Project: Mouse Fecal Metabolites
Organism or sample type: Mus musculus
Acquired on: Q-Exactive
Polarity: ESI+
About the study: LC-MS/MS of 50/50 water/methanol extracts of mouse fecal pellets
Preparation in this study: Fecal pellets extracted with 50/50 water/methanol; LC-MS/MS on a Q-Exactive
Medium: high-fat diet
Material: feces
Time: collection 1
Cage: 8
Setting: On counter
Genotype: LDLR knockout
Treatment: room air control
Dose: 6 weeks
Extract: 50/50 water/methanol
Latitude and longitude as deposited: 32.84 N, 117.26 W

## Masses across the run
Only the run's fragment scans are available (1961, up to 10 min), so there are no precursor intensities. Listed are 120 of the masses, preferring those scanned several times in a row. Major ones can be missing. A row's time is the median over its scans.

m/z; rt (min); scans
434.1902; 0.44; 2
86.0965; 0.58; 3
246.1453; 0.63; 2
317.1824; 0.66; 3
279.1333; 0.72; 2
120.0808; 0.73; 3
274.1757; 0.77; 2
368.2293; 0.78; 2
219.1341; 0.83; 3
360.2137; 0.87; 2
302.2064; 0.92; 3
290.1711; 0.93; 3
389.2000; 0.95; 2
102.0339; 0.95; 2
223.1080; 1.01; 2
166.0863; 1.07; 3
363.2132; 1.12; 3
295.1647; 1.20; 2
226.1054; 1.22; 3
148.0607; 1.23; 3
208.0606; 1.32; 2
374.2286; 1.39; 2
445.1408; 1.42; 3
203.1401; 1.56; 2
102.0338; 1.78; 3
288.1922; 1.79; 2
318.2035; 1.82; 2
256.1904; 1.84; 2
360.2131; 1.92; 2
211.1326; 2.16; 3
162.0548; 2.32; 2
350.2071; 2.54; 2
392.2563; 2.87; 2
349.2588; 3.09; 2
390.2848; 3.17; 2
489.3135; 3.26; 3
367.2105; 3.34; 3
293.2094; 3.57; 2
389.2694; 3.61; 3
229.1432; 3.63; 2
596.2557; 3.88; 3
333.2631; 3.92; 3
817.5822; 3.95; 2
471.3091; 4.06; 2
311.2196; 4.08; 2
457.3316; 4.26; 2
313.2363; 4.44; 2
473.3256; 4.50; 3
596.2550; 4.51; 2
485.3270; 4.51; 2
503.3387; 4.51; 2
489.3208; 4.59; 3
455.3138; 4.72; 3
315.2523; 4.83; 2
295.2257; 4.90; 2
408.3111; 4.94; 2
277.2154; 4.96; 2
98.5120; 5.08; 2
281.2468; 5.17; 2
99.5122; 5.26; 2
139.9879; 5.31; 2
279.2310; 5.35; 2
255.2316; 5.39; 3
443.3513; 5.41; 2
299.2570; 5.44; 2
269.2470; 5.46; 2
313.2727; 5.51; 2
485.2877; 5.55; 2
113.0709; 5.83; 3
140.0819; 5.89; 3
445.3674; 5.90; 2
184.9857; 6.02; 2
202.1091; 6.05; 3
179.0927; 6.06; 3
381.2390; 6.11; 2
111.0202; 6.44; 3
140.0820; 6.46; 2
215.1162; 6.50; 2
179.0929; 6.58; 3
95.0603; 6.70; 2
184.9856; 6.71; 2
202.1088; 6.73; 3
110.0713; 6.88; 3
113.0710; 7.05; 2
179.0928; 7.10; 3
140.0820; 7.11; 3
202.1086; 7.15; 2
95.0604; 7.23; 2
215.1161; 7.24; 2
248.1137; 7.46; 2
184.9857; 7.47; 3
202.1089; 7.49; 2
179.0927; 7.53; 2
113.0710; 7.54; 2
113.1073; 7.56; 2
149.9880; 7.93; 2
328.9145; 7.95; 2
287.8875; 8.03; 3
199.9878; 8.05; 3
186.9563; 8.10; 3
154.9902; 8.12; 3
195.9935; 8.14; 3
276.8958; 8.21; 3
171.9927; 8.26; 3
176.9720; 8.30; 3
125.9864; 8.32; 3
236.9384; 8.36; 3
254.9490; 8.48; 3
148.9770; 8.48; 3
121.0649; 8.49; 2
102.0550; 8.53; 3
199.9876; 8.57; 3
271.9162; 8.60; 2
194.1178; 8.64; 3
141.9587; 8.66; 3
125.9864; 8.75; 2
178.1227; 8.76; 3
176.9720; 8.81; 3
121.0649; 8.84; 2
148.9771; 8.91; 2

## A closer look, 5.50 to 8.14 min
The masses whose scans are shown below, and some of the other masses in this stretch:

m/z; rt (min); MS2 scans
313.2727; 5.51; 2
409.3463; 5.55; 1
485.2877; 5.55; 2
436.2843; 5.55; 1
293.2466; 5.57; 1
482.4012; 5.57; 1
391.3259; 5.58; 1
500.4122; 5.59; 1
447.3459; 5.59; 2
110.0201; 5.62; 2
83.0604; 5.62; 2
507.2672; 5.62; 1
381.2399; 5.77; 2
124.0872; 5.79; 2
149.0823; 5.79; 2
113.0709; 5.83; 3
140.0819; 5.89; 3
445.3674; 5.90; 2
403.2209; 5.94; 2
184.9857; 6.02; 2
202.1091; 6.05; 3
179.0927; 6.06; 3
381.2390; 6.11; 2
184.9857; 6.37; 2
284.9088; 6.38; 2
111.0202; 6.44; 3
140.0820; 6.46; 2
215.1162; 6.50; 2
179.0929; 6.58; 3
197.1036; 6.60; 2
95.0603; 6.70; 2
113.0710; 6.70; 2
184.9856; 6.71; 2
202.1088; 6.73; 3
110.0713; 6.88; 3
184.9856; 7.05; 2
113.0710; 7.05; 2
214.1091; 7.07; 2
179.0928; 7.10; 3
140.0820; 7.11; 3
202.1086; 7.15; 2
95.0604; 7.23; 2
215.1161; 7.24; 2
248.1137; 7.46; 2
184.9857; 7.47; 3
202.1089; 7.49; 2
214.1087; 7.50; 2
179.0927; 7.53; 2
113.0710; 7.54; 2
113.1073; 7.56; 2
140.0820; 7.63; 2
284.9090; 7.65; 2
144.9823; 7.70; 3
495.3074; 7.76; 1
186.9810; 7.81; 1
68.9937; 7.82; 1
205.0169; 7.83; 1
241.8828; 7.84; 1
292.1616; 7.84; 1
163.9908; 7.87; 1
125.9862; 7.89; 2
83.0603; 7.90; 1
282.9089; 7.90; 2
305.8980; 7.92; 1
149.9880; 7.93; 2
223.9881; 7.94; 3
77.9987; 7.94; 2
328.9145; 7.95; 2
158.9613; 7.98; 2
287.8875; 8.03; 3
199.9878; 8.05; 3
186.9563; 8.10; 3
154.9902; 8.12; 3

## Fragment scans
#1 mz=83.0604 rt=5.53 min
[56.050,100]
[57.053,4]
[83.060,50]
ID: C4H7N2+; most likely C4H6N2 as [M+H]+. No structure assigned. Confidence 0.83.
Structure candidates for C4H6N2 [M+H]+, most likely first: Fomepizole, Cc1cn[nH]c1: 29%; 4-methylimidazole, Cc1cnc[nH]1: 8%; 1-Methylimidazole, Cn1ccnc1: 8%; 2-Methylimidazole, Cc1ncc[nH]1: 4%; none of these: 51%
Assigned peaks: 83.060 C4H7N2+ precursor; 56.050 C3H6N+

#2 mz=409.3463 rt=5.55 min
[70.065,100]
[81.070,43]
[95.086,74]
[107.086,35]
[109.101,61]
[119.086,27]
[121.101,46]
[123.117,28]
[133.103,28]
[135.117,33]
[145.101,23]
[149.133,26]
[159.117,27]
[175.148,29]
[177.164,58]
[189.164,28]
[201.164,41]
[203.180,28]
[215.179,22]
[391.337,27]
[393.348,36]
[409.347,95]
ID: Neutral losses: H2O to 391.337. Small ions: 159.117 C12H15+, 149.133 C11H17+, 145.101 C11H13+, 135.117 C10H15+, 123.117 C9H15+, 119.086 C9H11+, 109.101 C8H13+, 107.086 C8H11+, 95.086 C7H11+, 81.070 C6H9+, 70.065 C4H8N+. Commonly read as 70.065 (proline immonium), though other structures fit. Formula: undetermined. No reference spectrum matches.

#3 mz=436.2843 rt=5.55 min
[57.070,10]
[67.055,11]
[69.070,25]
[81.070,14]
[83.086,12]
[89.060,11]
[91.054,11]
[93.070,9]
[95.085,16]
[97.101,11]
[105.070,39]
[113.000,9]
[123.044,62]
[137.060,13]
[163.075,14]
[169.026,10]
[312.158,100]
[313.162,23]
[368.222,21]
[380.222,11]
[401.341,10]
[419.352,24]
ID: C28H38NO3+; most likely C28H37NO3 as [M+H]+. No structure assigned. Confidence 0.79.
Assigned peaks: 380.222 C24H30NO3+; 368.222 C23H30NO3+; 312.158 C19H22NO3+; 163.075 C10H11O2+; 137.060 C8H9O2+; 123.044 C7H7O2+; 105.070 C8H9+; 97.101 C7H13+; 95.085 C7H11+; 93.070 C7H9+; 91.054 C7H7+; 83.086 C6H11+; 81.070 C6H9+; 69.070 C5H9+; 67.055 C5H7+; 57.070 C4H9+

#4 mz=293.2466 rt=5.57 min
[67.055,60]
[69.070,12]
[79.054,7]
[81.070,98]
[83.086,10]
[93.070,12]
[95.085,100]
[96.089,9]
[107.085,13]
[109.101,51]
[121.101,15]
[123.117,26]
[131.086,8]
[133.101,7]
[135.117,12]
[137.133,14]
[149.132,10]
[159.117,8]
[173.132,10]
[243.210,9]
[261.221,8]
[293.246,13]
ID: A weak lead: FA 18:3 methyl ester, C19H32O2, [M+H]+. Confidence 0.59.
Assigned peaks: 293.246 C19H33O2+ precursor; 261.221 C18H29O+; 243.210 C18H27+; 159.117 C12H15+; 149.132 C11H17+; 137.133 C10H17+; 135.117 C10H15+; 133.101 C10H13+; 131.086 C10H11+; 123.117 C9H15+; 109.101 C8H13+; 107.085 C8H11+; 95.085 C7H11+; 93.070 C7H9+; 83.086 C6H11+; 81.070 C6H9+; 79.054 C6H7+; 69.070 C5H9+; 67.055 C5H7+

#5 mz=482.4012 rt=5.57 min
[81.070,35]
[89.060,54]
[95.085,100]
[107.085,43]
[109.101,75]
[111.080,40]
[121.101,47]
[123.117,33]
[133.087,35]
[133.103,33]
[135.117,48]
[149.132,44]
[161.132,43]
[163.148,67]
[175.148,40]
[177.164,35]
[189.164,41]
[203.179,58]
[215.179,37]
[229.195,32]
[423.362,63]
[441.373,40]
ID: Ion formula probably C25H56NO7+. Confidence 0.87. Likely class: Organooxygen compounds. This scan alone may not settle the call.
Assigned peaks: 229.195 C17H25+; 215.179 C16H23+; 203.179 C15H23+; 189.164 C14H21+; 177.164 C13H21+; 175.148 C13H19+; 163.148 C12H19+; 161.132 C12H17+; 149.132 C11H17+; 135.117 C10H15+; 123.117 C9H15+; 111.080 C7H11O+; 109.101 C8H13+; 107.085 C8H11+; 95.085 C7H11+; 81.070 C6H9+

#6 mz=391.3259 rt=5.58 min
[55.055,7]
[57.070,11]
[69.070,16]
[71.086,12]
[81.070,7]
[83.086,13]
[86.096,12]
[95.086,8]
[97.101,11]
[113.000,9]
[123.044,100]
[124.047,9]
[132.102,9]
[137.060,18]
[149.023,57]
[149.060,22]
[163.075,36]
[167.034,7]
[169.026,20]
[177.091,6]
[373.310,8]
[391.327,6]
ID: Small ions: 97.101 C7H13+, 95.086 C7H11+, 86.096 C5H12N+, 83.086 C6H11+, 81.070 C6H9+, 71.086 C5H11+, 69.070 C5H9+, 57.070 C4H9+, 55.055 C4H7+. Formula: undetermined. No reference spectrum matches.

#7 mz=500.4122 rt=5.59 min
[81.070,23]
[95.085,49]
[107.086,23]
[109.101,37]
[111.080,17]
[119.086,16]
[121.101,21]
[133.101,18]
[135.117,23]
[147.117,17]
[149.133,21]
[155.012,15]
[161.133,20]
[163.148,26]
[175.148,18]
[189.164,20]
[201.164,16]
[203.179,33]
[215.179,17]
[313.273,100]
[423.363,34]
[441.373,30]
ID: Ion formula probably C32H54NO3+. Confidence 0.76.
Assigned peaks: 441.373 C30H49O2+; 423.363 C30H47O+; 313.273 C19H37O3+; 215.179 C16H23+; 203.179 C15H23+; 201.164 C15H21+; 189.164 C14H21+; 175.148 C13H19+; 163.148 C12H19+; 161.133 C12H17+; 149.133 C11H17+; 147.117 C11H15+; 135.117 C10H15+; 133.101 C10H13+; 119.086 C9H11+; 111.080 C7H11O+; 109.101 C8H13+; 107.086 C8H11+; 95.085 C7H11+; 81.070 C6H9+

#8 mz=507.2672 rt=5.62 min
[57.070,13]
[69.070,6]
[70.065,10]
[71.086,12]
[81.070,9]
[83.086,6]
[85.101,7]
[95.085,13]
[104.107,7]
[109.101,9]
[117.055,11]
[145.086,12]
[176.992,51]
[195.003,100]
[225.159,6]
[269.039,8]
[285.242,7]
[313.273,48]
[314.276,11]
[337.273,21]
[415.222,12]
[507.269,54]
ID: Likely the lipid LPG 16:0 (C22H45O9P, [M+Na]+). Confidence 0.84.
Assigned peaks: 507.269 C22H45NaO9P+ precursor; 313.273 C19H37O3+; 285.242 C17H33O3+; 195.003 C3H9NaO6P+; 176.992 C3H7NaO5P+; 145.086 C7H13O3+; 117.055 C5H9O3+; 109.101 C8H13+; 95.085 C7H11+; 85.101 C6H13+; 83.086 C6H11+; 81.070 C6H9+; 71.086 C5H11+; 69.070 C5H9+; 57.070 C4H9+

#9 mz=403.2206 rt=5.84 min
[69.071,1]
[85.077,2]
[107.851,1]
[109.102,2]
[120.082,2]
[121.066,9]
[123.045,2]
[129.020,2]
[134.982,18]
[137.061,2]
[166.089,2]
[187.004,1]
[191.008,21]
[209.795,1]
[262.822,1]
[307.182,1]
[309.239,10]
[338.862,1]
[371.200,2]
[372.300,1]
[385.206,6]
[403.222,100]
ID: Ion formula probably C18H37NaO6P+. Confidence 0.51.
Assigned peaks: 403.222 C18H37NaO6P+ precursor; 309.239 C17H34NaO3+; 191.008 C4H9NaO5P+; 137.061 C8H9O2+; 134.982 CH5NaO4P+; 123.045 C7H7O2+; 109.102 C8H13+; 69.071 C5H9+

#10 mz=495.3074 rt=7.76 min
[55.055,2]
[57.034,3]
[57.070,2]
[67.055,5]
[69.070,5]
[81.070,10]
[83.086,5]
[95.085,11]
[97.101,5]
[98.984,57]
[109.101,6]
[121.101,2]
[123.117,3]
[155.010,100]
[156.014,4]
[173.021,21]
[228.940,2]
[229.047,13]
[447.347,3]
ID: C24H48O8P+; most likely C24H47O8P as [M+H]+. No structure assigned. Confidence 0.99. Likely class: Glycerophospholipids.
Assigned peaks: 229.047 C6H14O7P+; 173.021 C3H10O6P+; 155.010 C3H8O5P+; 109.101 C8H13+; 98.984 H4O4P+; 97.101 C7H13+; 95.085 C7H11+; 83.086 C6H11+; 81.070 C6H9+; 69.070 C5H9+; 67.055 C5H7+

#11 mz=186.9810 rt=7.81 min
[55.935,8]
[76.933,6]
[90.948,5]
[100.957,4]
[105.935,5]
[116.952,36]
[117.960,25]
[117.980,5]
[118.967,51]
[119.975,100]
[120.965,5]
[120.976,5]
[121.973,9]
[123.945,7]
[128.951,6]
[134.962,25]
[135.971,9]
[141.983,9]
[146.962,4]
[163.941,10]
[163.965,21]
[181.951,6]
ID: Likely inorganic or metal-containing ion. Confidence 0.80.

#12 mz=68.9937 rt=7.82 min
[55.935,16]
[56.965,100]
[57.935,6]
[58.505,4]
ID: Likely inorganic or metal-containing ion. Confidence 0.80.

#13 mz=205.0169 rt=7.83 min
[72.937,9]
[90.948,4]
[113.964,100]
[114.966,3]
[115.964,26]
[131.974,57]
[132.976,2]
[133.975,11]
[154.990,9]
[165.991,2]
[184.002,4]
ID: Likely inorganic or metal-containing ion. Confidence 0.80.

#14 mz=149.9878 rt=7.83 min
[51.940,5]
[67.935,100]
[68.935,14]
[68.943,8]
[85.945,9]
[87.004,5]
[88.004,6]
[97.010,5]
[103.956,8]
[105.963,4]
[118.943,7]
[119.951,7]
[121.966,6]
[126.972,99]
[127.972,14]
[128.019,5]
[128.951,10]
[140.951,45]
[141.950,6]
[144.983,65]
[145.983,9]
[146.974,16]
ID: Likely inorganic or metal-containing ion. Confidence 0.80.

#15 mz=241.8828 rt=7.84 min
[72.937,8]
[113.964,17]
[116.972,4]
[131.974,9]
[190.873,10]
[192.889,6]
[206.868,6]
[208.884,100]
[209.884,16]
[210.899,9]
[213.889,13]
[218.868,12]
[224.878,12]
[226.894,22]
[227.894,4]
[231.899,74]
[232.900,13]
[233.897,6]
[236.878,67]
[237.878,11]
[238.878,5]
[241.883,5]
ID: Likely inorganic or metal-containing ion. Confidence 0.80.

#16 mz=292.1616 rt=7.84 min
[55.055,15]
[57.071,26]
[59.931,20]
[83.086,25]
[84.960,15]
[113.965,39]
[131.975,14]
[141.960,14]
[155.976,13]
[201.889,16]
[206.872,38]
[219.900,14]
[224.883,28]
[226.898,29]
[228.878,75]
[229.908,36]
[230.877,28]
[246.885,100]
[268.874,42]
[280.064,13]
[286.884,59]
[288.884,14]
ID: Likely inorganic or metal-containing ion. This scan alone may not settle the call. Confidence 0.77.

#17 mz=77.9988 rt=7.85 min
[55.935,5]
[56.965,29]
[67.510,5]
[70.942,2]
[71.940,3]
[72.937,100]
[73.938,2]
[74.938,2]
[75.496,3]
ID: Likely inorganic or metal-containing ion. This scan alone may not settle the call. Confidence 0.78.

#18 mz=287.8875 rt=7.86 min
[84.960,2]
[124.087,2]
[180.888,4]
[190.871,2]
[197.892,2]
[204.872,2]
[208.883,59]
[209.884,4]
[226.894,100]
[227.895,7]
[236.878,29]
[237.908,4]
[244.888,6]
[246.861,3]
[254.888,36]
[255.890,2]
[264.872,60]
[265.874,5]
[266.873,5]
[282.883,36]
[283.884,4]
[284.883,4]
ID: Likely inorganic or metal-containing ion. Confidence 0.80.

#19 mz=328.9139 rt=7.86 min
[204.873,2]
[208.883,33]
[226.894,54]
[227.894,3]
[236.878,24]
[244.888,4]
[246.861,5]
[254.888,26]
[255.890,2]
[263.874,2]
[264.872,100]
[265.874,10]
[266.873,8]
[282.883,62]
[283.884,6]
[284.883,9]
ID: Likely inorganic or metal-containing ion. Confidence 0.80.

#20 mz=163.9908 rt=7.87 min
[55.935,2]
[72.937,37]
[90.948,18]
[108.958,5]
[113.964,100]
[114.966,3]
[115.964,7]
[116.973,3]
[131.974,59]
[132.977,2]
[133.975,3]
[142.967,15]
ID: Likely inorganic or metal-containing ion. Confidence 0.80.

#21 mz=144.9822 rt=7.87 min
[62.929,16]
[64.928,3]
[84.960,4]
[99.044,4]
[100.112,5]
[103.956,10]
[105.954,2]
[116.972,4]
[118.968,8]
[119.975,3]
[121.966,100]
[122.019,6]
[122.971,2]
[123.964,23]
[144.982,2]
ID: Likely inorganic or metal-containing ion. Confidence 0.80.

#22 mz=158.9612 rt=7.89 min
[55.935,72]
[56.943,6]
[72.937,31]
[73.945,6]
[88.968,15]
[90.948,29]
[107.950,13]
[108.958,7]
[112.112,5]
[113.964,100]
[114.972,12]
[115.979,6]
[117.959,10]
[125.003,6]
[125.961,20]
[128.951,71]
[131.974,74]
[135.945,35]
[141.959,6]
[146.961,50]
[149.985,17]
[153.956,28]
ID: Likely inorganic or metal-containing ion. Confidence 0.80.

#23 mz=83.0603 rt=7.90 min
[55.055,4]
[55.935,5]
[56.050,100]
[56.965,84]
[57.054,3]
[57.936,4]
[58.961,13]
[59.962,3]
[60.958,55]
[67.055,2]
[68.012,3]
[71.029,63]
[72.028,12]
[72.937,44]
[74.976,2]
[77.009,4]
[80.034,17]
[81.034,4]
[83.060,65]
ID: Composition C4H7N2+; not identified further. This scan alone may not settle the call. Much of the strong signal is not assigned to this ion.

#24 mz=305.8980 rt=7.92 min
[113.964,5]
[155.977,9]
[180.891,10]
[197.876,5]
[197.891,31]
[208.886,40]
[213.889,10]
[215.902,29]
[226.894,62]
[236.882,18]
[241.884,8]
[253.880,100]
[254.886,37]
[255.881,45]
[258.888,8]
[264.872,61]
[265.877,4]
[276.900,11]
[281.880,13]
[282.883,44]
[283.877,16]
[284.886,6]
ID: Likely inorganic or metal-containing ion. Confidence 0.80.

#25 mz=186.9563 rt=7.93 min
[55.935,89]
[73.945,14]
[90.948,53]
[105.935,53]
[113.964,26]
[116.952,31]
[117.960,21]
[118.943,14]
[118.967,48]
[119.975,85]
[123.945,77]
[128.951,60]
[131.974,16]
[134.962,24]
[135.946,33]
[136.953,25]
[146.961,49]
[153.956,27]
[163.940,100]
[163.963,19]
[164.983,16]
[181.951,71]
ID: Likely inorganic or metal-containing ion. Confidence 0.80.

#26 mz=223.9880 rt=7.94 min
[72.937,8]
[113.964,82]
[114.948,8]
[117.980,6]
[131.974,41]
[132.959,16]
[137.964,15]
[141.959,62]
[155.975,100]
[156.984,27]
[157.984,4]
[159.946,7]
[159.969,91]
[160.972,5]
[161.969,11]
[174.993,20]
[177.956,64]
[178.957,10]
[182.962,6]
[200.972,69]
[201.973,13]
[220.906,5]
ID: Likely inorganic or metal-containing ion. Confidence 0.80.

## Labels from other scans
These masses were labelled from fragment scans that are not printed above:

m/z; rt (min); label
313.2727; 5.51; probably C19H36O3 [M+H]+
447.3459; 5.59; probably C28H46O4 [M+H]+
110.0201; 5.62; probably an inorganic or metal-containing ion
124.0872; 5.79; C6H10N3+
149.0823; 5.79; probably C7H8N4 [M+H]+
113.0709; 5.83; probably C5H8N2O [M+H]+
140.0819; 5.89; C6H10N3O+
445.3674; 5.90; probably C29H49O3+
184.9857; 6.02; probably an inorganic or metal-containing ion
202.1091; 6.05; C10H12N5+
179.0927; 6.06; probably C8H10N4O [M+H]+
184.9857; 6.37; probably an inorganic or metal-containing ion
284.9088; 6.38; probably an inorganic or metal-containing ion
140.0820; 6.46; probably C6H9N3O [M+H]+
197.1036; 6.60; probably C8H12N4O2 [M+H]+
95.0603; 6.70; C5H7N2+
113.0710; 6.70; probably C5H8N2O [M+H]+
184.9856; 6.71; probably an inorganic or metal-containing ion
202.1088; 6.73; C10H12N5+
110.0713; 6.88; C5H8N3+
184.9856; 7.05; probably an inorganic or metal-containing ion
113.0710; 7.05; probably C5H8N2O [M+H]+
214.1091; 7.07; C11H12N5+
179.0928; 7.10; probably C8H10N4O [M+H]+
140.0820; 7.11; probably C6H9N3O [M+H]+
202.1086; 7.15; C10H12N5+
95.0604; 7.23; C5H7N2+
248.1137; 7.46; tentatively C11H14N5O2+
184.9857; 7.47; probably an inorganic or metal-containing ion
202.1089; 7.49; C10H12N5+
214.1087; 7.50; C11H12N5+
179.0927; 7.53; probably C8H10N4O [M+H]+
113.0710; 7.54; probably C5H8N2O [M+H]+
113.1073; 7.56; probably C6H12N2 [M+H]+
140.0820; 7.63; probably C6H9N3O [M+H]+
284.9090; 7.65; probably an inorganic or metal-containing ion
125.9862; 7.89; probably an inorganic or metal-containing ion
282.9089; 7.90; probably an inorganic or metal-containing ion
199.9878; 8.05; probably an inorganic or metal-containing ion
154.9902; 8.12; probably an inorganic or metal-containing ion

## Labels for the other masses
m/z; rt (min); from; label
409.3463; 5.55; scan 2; unknown
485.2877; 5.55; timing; probably [M+H]+ of the molecule that gives 507.2672 (likely LPG 16:0)
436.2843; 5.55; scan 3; probably C28H37NO3 [M+H]+
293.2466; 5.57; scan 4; tentatively FA 18:3 methyl ester, C19H32O2 [M+H]+
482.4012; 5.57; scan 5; tentatively C25H56NO7+
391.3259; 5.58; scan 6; unknown
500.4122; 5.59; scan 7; tentatively C32H54NO3+
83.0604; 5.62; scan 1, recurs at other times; probably C4H6N2 [M+H]+ (perhaps background, or a peak's tail)
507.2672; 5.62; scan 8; likely LPG 16:0, C22H45O9P [M+Na]+
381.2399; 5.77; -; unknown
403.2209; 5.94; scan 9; tentatively C18H37NaO6P+
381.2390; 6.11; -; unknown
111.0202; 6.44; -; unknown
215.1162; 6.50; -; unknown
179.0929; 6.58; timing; probably [M+H-H2O]+ of the molecule that gives 197.1036 (C8H12N4O2)
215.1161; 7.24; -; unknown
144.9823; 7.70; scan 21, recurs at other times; probably an inorganic or metal-containing ion (perhaps background, or a peak's tail)
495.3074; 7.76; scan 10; probably C24H47O8P [M+H]+
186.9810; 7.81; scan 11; probably an inorganic or metal-containing ion
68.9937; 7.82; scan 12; probably an inorganic or metal-containing ion
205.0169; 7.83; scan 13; probably an inorganic or metal-containing ion
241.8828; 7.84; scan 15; probably an inorganic or metal-containing ion
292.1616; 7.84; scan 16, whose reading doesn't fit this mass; unknown
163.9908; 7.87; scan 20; probably an inorganic or metal-containing ion
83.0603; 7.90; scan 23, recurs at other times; probably C4H7N2+ (the spectrum may be mixed) (perhaps background, or a peak's tail)
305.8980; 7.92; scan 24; probably an inorganic or metal-containing ion
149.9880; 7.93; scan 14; probably an inorganic or metal-containing ion
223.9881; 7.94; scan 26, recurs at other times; probably an inorganic or metal-containing ion (perhaps background, or a peak's tail)
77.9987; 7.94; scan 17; probably an inorganic or metal-containing ion
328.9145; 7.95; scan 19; probably an inorganic or metal-containing ion
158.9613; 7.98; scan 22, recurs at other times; probably an inorganic or metal-containing ion (perhaps background, or a peak's tail)
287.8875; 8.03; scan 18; probably an inorganic or metal-containing ion
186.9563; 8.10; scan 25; probably an inorganic or metal-containing ion

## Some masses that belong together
- At 5.62 min, 2 masses probably come from one molecule, likely LPG 16:0 (C22H45O9P): 507.2672 [M+Na]+ and 485.2877 [M+H]+.
- At 6.60 min, 2 masses probably come from one molecule, C8H12N4O2: 197.1036 [M+H]+ and 179.0929 [M+H-H2O]+.